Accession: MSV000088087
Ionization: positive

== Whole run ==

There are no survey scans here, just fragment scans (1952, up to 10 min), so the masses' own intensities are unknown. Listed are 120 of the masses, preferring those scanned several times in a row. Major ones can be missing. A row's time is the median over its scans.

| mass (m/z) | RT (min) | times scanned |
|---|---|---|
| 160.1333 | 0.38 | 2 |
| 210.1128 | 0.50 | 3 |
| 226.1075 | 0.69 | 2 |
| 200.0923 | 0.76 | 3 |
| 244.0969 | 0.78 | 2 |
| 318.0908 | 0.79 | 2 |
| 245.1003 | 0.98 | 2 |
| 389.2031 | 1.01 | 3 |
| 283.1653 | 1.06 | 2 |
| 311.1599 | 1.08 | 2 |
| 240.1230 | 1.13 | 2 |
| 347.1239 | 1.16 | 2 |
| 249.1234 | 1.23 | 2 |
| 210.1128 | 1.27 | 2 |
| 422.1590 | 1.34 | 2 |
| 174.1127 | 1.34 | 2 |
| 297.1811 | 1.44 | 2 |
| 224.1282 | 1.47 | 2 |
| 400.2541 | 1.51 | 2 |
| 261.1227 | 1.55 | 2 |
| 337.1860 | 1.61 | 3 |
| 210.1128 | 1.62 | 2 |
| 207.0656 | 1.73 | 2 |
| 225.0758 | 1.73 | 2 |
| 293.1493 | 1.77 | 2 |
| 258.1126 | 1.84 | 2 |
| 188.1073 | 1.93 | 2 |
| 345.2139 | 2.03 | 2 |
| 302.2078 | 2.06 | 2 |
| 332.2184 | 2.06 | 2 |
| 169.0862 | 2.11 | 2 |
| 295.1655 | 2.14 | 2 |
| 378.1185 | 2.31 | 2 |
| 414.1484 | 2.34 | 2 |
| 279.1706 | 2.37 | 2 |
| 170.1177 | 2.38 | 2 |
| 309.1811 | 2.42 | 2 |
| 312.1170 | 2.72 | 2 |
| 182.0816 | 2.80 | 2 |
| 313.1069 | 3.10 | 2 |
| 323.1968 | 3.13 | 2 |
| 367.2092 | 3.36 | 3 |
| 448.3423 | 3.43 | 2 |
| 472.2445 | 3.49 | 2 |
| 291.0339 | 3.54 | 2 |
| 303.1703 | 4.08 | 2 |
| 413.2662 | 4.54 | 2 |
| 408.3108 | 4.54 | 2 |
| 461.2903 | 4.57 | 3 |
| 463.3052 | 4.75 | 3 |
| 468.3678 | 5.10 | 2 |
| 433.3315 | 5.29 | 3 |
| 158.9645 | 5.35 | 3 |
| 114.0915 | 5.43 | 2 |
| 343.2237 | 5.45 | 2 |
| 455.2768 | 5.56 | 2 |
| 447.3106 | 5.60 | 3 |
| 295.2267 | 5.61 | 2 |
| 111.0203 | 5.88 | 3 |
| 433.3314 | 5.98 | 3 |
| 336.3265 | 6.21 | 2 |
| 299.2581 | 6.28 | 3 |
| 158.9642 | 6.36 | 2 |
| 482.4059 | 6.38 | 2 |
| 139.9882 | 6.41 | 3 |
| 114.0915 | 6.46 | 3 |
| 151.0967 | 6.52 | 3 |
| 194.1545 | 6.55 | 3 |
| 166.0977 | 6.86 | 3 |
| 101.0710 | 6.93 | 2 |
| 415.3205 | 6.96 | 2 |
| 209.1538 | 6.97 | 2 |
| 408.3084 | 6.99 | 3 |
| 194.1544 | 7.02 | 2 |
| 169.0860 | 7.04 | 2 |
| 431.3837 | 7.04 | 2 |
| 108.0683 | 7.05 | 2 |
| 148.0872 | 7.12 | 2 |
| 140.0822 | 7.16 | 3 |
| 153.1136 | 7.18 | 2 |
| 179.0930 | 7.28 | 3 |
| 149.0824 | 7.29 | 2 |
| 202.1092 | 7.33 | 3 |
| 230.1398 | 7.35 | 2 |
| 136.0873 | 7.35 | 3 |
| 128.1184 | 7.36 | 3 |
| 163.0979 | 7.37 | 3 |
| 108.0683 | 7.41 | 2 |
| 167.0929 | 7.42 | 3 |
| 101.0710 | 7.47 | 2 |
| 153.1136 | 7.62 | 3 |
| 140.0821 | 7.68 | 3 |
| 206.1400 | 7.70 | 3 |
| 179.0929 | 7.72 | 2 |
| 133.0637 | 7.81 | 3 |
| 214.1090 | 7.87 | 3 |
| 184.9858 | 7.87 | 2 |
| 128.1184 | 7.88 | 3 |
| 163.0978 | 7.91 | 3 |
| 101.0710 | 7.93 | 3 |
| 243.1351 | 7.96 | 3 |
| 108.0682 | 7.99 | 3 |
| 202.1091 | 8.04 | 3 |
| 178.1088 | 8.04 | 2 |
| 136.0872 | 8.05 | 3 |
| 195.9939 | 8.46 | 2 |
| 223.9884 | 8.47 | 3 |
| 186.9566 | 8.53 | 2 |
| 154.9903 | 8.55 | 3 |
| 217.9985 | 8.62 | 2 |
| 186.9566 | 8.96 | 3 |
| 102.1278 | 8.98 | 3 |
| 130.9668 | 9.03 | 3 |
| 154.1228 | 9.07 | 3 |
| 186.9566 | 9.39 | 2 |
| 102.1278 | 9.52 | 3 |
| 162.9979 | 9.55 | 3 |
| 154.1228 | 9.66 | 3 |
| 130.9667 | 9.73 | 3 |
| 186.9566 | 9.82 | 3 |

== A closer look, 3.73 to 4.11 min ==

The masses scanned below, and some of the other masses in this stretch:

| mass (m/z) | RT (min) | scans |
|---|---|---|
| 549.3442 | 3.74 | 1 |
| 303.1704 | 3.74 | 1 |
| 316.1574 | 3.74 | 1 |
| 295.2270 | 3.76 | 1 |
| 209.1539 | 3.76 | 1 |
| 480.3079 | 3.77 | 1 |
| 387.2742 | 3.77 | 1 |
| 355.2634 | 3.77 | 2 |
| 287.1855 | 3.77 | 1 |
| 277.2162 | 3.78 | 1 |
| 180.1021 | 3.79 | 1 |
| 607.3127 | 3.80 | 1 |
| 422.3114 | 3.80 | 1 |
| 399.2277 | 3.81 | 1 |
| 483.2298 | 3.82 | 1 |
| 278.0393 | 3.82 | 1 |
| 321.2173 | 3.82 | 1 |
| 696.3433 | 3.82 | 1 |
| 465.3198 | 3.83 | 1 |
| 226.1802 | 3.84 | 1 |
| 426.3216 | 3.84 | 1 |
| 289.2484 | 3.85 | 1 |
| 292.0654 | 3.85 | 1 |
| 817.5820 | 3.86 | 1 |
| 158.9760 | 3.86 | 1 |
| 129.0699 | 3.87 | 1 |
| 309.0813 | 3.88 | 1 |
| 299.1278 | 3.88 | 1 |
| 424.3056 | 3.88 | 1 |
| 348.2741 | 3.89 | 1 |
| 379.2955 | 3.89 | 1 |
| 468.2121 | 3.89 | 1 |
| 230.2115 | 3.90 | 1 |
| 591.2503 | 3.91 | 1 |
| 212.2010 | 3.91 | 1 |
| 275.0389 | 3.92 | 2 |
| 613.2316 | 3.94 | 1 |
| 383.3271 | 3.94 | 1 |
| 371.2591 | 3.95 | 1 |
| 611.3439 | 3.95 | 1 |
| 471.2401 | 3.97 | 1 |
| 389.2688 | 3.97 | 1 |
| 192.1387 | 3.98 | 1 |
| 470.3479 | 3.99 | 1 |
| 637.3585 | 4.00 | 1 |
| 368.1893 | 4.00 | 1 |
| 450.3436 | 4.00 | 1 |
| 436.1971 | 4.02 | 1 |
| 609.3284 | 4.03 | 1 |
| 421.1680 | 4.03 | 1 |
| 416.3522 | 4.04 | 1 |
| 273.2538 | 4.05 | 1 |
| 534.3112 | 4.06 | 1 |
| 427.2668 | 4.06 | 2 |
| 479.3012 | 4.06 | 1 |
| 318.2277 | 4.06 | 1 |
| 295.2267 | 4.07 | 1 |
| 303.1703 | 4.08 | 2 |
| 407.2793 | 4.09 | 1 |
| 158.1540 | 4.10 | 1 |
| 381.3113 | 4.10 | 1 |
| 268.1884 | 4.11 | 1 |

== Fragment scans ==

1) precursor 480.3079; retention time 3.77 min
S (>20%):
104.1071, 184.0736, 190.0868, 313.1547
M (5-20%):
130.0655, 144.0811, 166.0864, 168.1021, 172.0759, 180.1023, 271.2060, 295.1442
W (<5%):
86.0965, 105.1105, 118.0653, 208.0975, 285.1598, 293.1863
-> LPC 15:1, C23H46NO7P, [M+H]+; lysophosphatidylcholine by its class-specific fragments. The chain is known only by its carbons and double bonds.
Peaks:
86.0965 C5H12N+
104.1071 C5H14NO+
118.0653 C8H8N+
130.0655 C9H8N+
144.0811 C10H10N+
166.0864 C9H12NO2+
168.1021 C9H14NO2+
172.0759 C11H10NO+
180.1023 C10H14NO2+
184.0736 C5H15NO4P+
190.0868 C11H12NO2+

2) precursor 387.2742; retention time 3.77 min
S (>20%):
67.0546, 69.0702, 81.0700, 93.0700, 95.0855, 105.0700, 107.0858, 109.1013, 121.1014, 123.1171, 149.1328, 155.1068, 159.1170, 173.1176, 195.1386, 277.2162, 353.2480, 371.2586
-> C21H39O6+; most likely C21H38O6 as [M+H]+. No structure assigned.
Peaks:
67.0546 C5H7+
69.0702 C5H9+
81.0700 C6H9+
93.0700 C7H9+
95.0855 C7H11+
105.0700 C8H9+
107.0858 C8H11+
109.1013 C8H13+
121.1014 C9H13+
123.1171 C9H15+
149.1328 C11H17+
155.1068 C9H15O2+
159.1170 C12H15+
173.1176 C9H17O3+
195.1386 C12H19O2+
277.2162 C18H29O2+

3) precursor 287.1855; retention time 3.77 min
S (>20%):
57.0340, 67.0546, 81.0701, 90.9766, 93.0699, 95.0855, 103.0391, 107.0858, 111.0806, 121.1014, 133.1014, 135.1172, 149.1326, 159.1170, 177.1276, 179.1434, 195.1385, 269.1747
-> Composition C15H27O5+; not identified further.
Peaks:
57.0340 C3H5O+
67.0546 C5H7+
81.0701 C6H9+
93.0699 C7H9+
95.0855 C7H11+
103.0391 C4H7O3+
107.0858 C8H11+
111.0806 C7H11O+
121.1014 C9H13+
133.1014 C10H13+
135.1172 C10H15+
149.1326 C11H17+
159.1170 C12H15+
177.1276 C12H17O+
179.1434 C12H19O+
195.1385 C12H19O2+ (C3H8O3 lost)
269.1747 C15H25O4+ (H2O lost)

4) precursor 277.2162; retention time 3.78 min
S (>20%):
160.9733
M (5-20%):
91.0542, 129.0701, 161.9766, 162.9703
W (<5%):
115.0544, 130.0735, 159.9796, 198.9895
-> Composition C18H29O2+; not identified further. A better scan would help confirm this. Much of the strong signal is not assigned to this ion.

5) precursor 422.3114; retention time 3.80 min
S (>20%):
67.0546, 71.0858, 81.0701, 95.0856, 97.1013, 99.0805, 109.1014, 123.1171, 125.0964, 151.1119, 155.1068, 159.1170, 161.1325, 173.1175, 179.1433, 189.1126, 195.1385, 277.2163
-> Probably MG 18:1;O3, C21H40O7, as [M+NH4]+.
Peaks:
67.0546 C5H7+
71.0858 C5H11+
81.0701 C6H9+
95.0856 C7H11+
97.1013 C7H13+
99.0805 C6H11O+
109.1014 C8H13+
123.1171 C9H15+
125.0964 C8H13O+
151.1119 C10H15O+
155.1068 C9H15O2+
159.1170 C12H15+
161.1325 C12H17+
173.1175 C9H17O3+
179.1433 C12H19O+
189.1126 C9H17O4+
195.1385 C12H19O2+
277.2163 C18H29O2+

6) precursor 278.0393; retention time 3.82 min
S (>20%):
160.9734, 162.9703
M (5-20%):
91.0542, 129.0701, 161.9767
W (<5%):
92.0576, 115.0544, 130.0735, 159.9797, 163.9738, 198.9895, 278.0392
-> Reads as inorganic or metal-containing ion.

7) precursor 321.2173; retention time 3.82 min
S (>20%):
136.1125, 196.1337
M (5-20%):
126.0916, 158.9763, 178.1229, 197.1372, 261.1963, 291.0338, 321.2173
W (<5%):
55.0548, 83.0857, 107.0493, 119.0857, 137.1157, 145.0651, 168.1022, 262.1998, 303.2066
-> Best ion formula, uncertain: C18H29N2O3+.
Peaks:
83.0857 C6H11+
126.0916 C7H12NO+
136.1125 C9H14N+
178.1229 C11H16NO+
196.1337 C11H18NO2+
261.1963 C16H25N2O+ (C2H4O2 lost)
321.2173 C18H29N2O3+ (precursor)

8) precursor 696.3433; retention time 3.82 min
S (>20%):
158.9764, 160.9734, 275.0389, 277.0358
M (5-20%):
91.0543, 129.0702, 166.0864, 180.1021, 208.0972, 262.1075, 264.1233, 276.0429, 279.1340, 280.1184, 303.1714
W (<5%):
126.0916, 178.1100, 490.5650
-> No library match. Formula: undetermined. Fragments with one fitting formula: 129.0702 C10H9+, 91.0543 C7H7+.

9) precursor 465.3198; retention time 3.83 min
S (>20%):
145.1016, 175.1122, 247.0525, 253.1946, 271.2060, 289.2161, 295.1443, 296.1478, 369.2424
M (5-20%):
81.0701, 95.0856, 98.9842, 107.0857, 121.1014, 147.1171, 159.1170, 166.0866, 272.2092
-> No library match. Formula: undetermined. Fragments with one fitting formula: 166.0866 C9H12NO2+, 159.1170 C12H15+, 147.1171 C11H15+, 145.1016 C11H13+, 121.1014 C9H13+, 107.0857 C8H11+, 95.0856 C7H11+, 81.0701 C6H9+.

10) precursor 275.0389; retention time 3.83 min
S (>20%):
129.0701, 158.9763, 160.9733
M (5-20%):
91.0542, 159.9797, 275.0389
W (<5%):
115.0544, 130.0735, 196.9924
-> Best ion formula, uncertain: C16H13Cl2+.
Peaks:
91.0542 C7H7+
129.0701 C10H9+
158.9763 C7H5Cl2+
275.0389 C16H13Cl2+ (precursor)

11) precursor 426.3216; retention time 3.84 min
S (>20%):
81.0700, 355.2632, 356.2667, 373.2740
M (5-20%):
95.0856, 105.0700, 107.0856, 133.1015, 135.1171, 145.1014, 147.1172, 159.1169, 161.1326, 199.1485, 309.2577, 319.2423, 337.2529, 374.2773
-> [M+NH4]+ of C24H40O5: cholic acid, CC(CCC(=O)O)C1CCC2C3C(O)CC4CC(O)CCC4(C)C3CC(O)C12C, or an isomer much like it.
Peaks:
81.0700 C6H9+
95.0856 C7H11+
105.0700 C8H9+
107.0856 C8H11+
133.1015 C10H13+
135.1171 C10H15+
145.1014 C11H13+
147.1172 C11H15+
159.1169 C12H15+
161.1326 C12H17+
199.1485 C15H19+
309.2577 C23H33+
337.2529 C24H33O+
355.2632 C24H35O2+
373.2740 C24H37O3+ (2 H2O + NH3 lost)
Possible structures for C24H40O5 [M+NH4]+ (probability):
0.45 cholic acid, CC(CCC(=O)O)C1CCC2C3C(O)CC4CC(O)CCC4(C)C3CC(O)C12C
0.10 Muricholic acid, CC(CCC(=O)O)C1CCC2C3C(O)C(O)C4CC(O)CCC4(C)C3CCC12C
0.07 CC(CCC(=O)O)C1C(O)CC2C3C(O)CC4CCCCC4(C)C3CC(O)C21C
0.05 CC(CCC(=O)O)C1CC(O)C2C3CCC4CC(O)CCC4(C)C3C(O)CC12C
0.04 1,3,12-Trihydroxycholan-24-oic acid, CC(CCC(=O)O)C1CCC2C3CCC4CC(O)CC(O)C4(C)C3CC(O)C12C
0.29 none of these

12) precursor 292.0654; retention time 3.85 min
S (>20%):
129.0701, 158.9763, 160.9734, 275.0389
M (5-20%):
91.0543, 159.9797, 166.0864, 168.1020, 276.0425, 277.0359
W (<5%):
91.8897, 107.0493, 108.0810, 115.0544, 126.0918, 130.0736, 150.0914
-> Composition C16H16Cl2N+; not identified further.
Peaks:
91.0543 C7H7+
129.0701 C10H9+
158.9763 C7H5Cl2+
275.0389 C16H13Cl2+ (NH3 lost)

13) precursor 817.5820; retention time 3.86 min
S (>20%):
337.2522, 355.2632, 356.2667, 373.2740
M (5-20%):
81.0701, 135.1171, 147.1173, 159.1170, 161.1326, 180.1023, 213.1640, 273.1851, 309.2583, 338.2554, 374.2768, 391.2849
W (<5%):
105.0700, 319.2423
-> Appears at about the same time as scan 11, and together they fit one molecule, C24H40O5, as [M+NH4]+ there and [2M+H]+ here. So this ion is probably C48H81O10+.
Peaks:
81.0701 C6H9+
105.0700 C8H9+
135.1171 C10H15+
147.1173 C11H15+
159.1170 C12H15+
161.1326 C12H17+
213.1640 C16H21+
273.1851 C18H25O2+
309.2583 C23H33+
319.2423 C24H31+
337.2522 C24H33O+
355.2632 C24H35O2+
373.2740 C24H37O3+
391.2849 C24H39O4+

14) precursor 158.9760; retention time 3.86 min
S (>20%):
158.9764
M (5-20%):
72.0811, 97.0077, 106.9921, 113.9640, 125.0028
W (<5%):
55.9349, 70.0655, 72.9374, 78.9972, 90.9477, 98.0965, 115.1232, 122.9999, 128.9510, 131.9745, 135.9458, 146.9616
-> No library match. Formula: undetermined. Mass differences fit HCl to 122.9999.

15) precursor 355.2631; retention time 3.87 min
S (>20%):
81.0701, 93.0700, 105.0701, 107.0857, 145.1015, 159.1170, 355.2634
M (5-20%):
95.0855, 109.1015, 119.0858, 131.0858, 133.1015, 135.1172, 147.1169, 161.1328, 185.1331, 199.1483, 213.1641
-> Composition C24H35O2+; not identified further.
Peaks:
81.0701 C6H9+
93.0700 C7H9+
95.0855 C7H11+
105.0701 C8H9+
107.0857 C8H11+
109.1015 C8H13+
119.0858 C9H11+
131.0858 C10H11+
133.1015 C10H13+
135.1172 C10H15+
145.1015 C11H13+
147.1169 C11H15+
159.1170 C12H15+
161.1328 C12H17+
185.1331 C14H17+
199.1483 C15H19+
213.1641 C16H21+
355.2634 C24H35O2+ (precursor)

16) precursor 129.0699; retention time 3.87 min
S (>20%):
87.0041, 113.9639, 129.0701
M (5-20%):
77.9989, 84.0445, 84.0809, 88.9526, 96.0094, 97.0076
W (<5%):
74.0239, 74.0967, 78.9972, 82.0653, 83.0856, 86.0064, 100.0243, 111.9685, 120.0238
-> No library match. Formula: undetermined.

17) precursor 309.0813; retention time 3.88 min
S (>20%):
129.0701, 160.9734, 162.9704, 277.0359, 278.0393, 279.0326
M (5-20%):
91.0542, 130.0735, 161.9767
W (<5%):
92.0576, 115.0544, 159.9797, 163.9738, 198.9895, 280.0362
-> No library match. Formula: undetermined. Fragments with one fitting formula: 129.0701 C10H9+, 91.0542 C7H7+.

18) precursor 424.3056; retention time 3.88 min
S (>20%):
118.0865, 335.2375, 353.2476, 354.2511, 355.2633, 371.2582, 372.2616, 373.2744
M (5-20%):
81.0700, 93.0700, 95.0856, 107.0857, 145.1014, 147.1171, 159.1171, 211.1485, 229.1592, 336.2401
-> Composition C24H42NO5+; not identified further.
Peaks:
81.0700 C6H9+
93.0700 C7H9+
95.0856 C7H11+
107.0857 C8H11+
145.1014 C11H13+
147.1171 C11H15+
159.1171 C12H15+
211.1485 C16H19+
229.1592 C16H21O+
335.2375 C24H31O+
353.2476 C24H33O2+
371.2582 C24H35O3+ (2 H2O + NH3 lost)

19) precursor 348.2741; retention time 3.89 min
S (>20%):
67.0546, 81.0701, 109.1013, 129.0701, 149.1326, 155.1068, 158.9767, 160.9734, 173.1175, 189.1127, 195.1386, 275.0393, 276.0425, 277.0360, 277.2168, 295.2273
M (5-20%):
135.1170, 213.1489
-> C18H38NO5+; most likely C18H34O5 as [M+NH4]+. No structure assigned.
Peaks:
67.0546 C5H7+
81.0701 C6H9+
109.1013 C8H13+
129.0701 C10H9+
135.1170 C10H15+
149.1326 C11H17+
155.1068 C9H15O2+
173.1175 C9H17O3+
189.1127 C9H17O4+
277.2168 C18H29O2+
295.2273 C18H31O3+ (2 H2O + NH3 lost)

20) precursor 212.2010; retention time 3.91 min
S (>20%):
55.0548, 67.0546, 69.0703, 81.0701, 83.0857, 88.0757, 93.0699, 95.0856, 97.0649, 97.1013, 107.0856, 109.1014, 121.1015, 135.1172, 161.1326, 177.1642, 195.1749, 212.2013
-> Composition C13H26NO+; not identified further.
Peaks:
55.0548 C4H7+
67.0546 C5H7+
69.0703 C5H9+
81.0701 C6H9+
83.0857 C6H11+
88.0757 C4H10NO+
93.0699 C7H9+
95.0856 C7H11+
97.0649 C6H9O+
97.1013 C7H13+
107.0856 C8H11+
109.1014 C8H13+
135.1172 C10H15+
177.1642 C13H21+ (H2O + NH3 lost)
195.1749 C13H23O+ (NH3 lost)
212.2013 C13H26NO+ (precursor)

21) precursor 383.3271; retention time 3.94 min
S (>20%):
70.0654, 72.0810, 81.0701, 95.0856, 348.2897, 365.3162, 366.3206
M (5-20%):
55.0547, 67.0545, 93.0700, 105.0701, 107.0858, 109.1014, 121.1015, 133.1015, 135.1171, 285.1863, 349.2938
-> C22H43N2O3+; most likely C22H42N2O3 as [M+H]+. No structure assigned.
Peaks:
55.0547 C4H7+
67.0545 C5H7+
70.0654 C4H8N+
72.0810 C4H10N+
81.0701 C6H9+
93.0700 C7H9+
95.0856 C7H11+
105.0701 C8H9+
107.0858 C8H11+
109.1014 C8H13+
121.1015 C9H13+
133.1015 C10H13+
135.1171 C10H15+
348.2897 C22H38NO2+ (H2O + NH3 lost)
365.3162 C22H41N2O2+ (H2O lost)

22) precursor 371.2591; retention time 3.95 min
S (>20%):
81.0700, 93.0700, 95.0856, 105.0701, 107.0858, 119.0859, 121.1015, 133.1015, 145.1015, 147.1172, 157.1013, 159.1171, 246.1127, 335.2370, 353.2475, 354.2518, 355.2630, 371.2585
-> Composition C24H35O3+; not identified further. Possibly formed in the source.
Peaks:
81.0700 C6H9+
93.0700 C7H9+
95.0856 C7H11+
105.0701 C8H9+
107.0858 C8H11+
119.0859 C9H11+
121.1015 C9H13+
133.1015 C10H13+
145.1015 C11H13+
147.1172 C11H15+
157.1013 C12H13+
159.1171 C12H15+
335.2370 C24H31O+ (2 H2O lost)
353.2475 C24H33O2+ (H2O lost)
371.2585 C24H35O3+ (precursor)

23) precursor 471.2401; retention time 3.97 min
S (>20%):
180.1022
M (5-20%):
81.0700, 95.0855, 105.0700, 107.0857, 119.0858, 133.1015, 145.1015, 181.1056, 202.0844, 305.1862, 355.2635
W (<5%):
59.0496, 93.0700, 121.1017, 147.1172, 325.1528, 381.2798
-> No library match. Formula: undetermined. Fragments with one fitting formula: 145.1015 C11H13+, 133.1015 C10H13+, 119.0858 C9H11+, 107.0857 C8H11+, 105.0700 C8H9+, 95.0855 C7H11+, 81.0700 C6H9+.

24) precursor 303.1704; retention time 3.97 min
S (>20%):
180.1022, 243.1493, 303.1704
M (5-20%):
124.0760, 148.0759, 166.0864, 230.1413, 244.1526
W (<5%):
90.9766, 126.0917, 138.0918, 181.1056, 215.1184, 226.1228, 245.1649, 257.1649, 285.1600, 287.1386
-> Composition C17H23N2O3+; not identified further. Class: Tetrapyrroles and derivatives.
Peaks:
124.0760 C7H10NO+
138.0918 C8H12NO+
148.0759 C9H10NO+
166.0864 C9H12NO2+
180.1022 C10H14NO2+
243.1493 C15H19N2O+ (C2H4O2 lost)
303.1704 C17H23N2O3+ (precursor)

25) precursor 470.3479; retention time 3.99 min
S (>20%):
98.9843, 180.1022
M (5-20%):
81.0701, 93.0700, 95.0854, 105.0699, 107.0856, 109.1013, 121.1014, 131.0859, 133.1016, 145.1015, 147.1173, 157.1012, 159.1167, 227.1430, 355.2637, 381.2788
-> Composition C26H48NO6+; not identified further.
Peaks:
81.0701 C6H9+
93.0700 C7H9+
95.0854 C7H11+
105.0699 C8H9+
107.0856 C8H11+
109.1013 C8H13+
121.1014 C9H13+
131.0859 C10H11+
133.1016 C10H13+
145.1015 C11H13+
147.1173 C11H15+
157.1012 C12H13+
159.1167 C12H15+
180.1022 C10H14NO2+
227.1430 C16H19O+
355.2637 C24H35O2+
381.2788 C26H37O2+

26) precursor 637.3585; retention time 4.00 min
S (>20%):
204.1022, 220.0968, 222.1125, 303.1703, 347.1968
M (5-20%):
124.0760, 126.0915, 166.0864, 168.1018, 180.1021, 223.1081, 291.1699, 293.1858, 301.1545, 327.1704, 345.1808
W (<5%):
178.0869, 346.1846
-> Best ion formula, uncertain: C33H50N4NaO7+. This ion alone may not settle the call.
Peaks:
124.0760 C7H10NO+
126.0915 C7H12NO+
166.0864 C9H12NO2+
168.1018 C9H14NO2+
178.0869 C10H12NO2+
180.1021 C10H14NO2+
204.1022 C12H14NO2+
220.0968 C12H14NO3+
222.1125 C12H16NO3+
223.1081 C11H15N2O3+
291.1699 C16H23N2O3+
293.1858 C16H25N2O3+
301.1545 C17H21N2O3+
303.1703 C17H23N2O3+
327.1704 C19H23N2O3+
345.1808 C19H25N2O4+
347.1968 C19H27N2O4+

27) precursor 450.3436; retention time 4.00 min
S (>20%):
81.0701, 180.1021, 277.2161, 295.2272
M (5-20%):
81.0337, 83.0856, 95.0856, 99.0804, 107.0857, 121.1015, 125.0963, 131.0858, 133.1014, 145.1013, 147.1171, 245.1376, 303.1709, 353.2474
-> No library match. Formula: undetermined. Fragments with one fitting formula: 147.1171 C11H15+, 145.1013 C11H13+, 133.1014 C10H13+, 131.0858 C10H11+, 125.0963 C8H13O+, 121.1015 C9H13+, 107.0857 C8H11+, 99.0804 C6H11O+, 95.0856 C7H11+, 83.0856 C6H11+, 81.0701 C6H9+, 81.0337 C5H5O+.

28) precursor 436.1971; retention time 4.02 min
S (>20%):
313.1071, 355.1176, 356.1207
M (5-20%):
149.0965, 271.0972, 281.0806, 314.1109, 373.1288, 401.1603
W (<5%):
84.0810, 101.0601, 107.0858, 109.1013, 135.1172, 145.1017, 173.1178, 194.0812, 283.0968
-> C22H30NO8+; most likely C22H26O8 as [M+NH4]+. No structure assigned.
Peaks:
107.0858 C8H11+
109.1013 C8H13+
149.0965 C10H13O+
173.1178 C9H17O3+
271.0972 C16H15O4+
355.1176 C20H19O6+
373.1288 C20H21O7+
401.1603 C22H25O7+ (H2O + NH3 lost)
Possible structures for C22H26O8 [M+NH4]+ (probability):
0.12 CCOC(=O)CCc1cc(OC)c(O)c(-c2cc(CCC(=O)O)cc(OC)c2O)c1 (in silico)
0.88 none of these

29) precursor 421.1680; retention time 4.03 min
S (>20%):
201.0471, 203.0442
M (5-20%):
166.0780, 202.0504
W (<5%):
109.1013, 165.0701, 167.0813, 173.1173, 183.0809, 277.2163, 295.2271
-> C25H26ClN2O2+; most likely C25H25ClN2O2 as [M+H]+. No structure assigned.
Peaks:
166.0780 C13H10+•
201.0471 C13H10Cl+
Possible structures for C25H25ClN2O2 [M+H]+ (probability):
0.13 O=C(O)c1ccc(CN2CCN(C(c3ccccc3)c3ccc(Cl)cc3)CC2)cc1
0.05 Clc1ccc(C(c2ccccc2)N2CCN(Cc3ccc4c(c3)OCO4)CC2)cc1 (in silico)
0.82 none of these

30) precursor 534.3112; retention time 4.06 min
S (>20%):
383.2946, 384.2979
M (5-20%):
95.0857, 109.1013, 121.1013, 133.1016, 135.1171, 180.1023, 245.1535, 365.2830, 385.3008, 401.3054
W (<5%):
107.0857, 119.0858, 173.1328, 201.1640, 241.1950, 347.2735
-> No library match. Formula: undetermined. Fragments with one fitting formula: 135.1171 C10H15+, 133.1016 C10H13+, 121.1013 C9H13+, 109.1013 C8H13+, 95.0857 C7H11+.

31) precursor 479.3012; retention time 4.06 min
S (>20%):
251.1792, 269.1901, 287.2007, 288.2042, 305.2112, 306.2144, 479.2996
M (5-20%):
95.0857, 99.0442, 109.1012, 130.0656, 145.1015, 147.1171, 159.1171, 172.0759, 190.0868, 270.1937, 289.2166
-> C27H43O7+; most likely C27H42O7 as [M+H]+. No structure assigned.
Peaks:
95.0857 C7H11+
99.0442 C5H7O2+
109.1012 C8H13+
145.1015 C11H13+
147.1171 C11H15+
159.1171 C12H15+
251.1792 C19H23+
269.1901 C19H25O+
287.2007 C19H27O2+
289.2166 C19H29O2+
305.2112 C19H29O3+
479.2996 C27H43O7+ (precursor)

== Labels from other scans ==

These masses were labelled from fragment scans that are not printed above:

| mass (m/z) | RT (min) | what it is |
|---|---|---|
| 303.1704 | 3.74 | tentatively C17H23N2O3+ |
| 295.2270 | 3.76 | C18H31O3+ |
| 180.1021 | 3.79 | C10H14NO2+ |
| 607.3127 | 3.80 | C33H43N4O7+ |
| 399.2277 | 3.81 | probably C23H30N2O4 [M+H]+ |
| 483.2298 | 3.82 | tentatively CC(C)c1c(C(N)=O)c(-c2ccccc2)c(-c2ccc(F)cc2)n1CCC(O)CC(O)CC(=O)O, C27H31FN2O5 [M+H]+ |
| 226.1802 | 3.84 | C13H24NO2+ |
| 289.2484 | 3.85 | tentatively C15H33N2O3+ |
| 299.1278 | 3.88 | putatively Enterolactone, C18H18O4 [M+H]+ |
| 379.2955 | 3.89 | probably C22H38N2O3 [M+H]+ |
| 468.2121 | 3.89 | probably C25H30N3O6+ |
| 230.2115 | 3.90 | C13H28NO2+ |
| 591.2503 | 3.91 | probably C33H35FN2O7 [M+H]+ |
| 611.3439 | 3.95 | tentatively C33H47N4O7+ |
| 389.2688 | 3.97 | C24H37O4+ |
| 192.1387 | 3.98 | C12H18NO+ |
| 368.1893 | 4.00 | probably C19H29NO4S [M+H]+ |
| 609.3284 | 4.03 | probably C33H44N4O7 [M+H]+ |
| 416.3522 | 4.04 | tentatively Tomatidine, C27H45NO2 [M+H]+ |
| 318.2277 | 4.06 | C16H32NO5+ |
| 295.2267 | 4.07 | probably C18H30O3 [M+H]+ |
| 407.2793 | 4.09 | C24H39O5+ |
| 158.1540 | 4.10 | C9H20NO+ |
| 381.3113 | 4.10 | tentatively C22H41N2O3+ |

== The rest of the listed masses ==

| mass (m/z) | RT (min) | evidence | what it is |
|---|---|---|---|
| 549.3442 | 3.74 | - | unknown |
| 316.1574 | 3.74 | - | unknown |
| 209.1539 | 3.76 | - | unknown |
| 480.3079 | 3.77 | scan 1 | LPC 15:1, C23H46NO7P [M+H]+ |
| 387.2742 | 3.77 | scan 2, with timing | probably [M+H-H2O]+ of the molecule that gives 422.3114 (likely MG 18:1;O3) |
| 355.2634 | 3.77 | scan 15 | C24H35O2+ |
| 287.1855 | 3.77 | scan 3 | C15H27O5+ |
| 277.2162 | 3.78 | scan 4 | probably C18H29O2+ (the spectrum may be mixed) |
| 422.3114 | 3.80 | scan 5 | likely MG 18:1;O3, C21H40O7 [M+NH4]+ |
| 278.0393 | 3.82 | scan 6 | probably an inorganic or metal-containing ion |
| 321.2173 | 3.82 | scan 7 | tentatively C18H29N2O3+ |
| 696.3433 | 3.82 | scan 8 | unknown |
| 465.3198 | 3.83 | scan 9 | unknown |
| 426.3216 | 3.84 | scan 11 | cholic acid or an isomer, C24H40O5 [M+NH4]+ |
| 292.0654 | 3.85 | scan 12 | C16H16Cl2N+ |
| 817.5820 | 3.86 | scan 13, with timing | probably [2M+H]+ of the molecule that gives 426.3216 (cholic acid or an isomer) |
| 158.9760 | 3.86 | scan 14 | unknown |
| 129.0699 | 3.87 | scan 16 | unknown |
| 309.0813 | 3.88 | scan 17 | unknown |
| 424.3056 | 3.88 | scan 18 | C24H42NO5+ |
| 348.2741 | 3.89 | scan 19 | probably C18H34O5 [M+NH4]+ |
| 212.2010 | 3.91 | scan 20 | C13H26NO+ |
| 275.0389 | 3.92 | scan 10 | tentatively C16H13Cl2+ |
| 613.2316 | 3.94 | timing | probably [M+Na]+ of the molecule that gives 591.2503 (C33H35FN2O7) |
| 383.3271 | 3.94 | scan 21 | probably C22H42N2O3 [M+H]+ |
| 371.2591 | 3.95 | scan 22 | C24H35O3+ |
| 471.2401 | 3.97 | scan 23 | unknown |
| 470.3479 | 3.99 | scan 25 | C26H48NO6+ |
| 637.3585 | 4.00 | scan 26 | tentatively C33H50N4NaO7+ |
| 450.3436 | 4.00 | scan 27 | unknown |
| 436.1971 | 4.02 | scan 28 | probably C22H26O8 [M+NH4]+ |
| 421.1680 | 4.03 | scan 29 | probably C25H25ClN2O2 [M+H]+ |
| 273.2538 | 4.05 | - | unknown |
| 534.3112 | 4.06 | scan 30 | unknown |
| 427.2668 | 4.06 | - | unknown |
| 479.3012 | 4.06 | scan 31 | probably C27H42O7 [M+H]+ |
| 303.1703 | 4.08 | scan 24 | C17H23N2O3+ |
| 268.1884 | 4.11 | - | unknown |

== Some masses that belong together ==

- At 3.80 min, 2 masses probably come from one molecule, likely MG 18:1;O3 (C21H40O7): 422.3114 [M+NH4]+ and 387.2742 [M+H-H2O]+.
- At 3.84 min, 2 masses probably come from one molecule, cholic acid or an isomer (C24H40O5): 426.3216 [M+NH4]+ and 817.5820 [2M+H]+.
- At 3.91 min, 2 masses probably come from one molecule, C33H35FN2O7: 591.2503 [M+H]+ and 613.2316 [M+Na]+.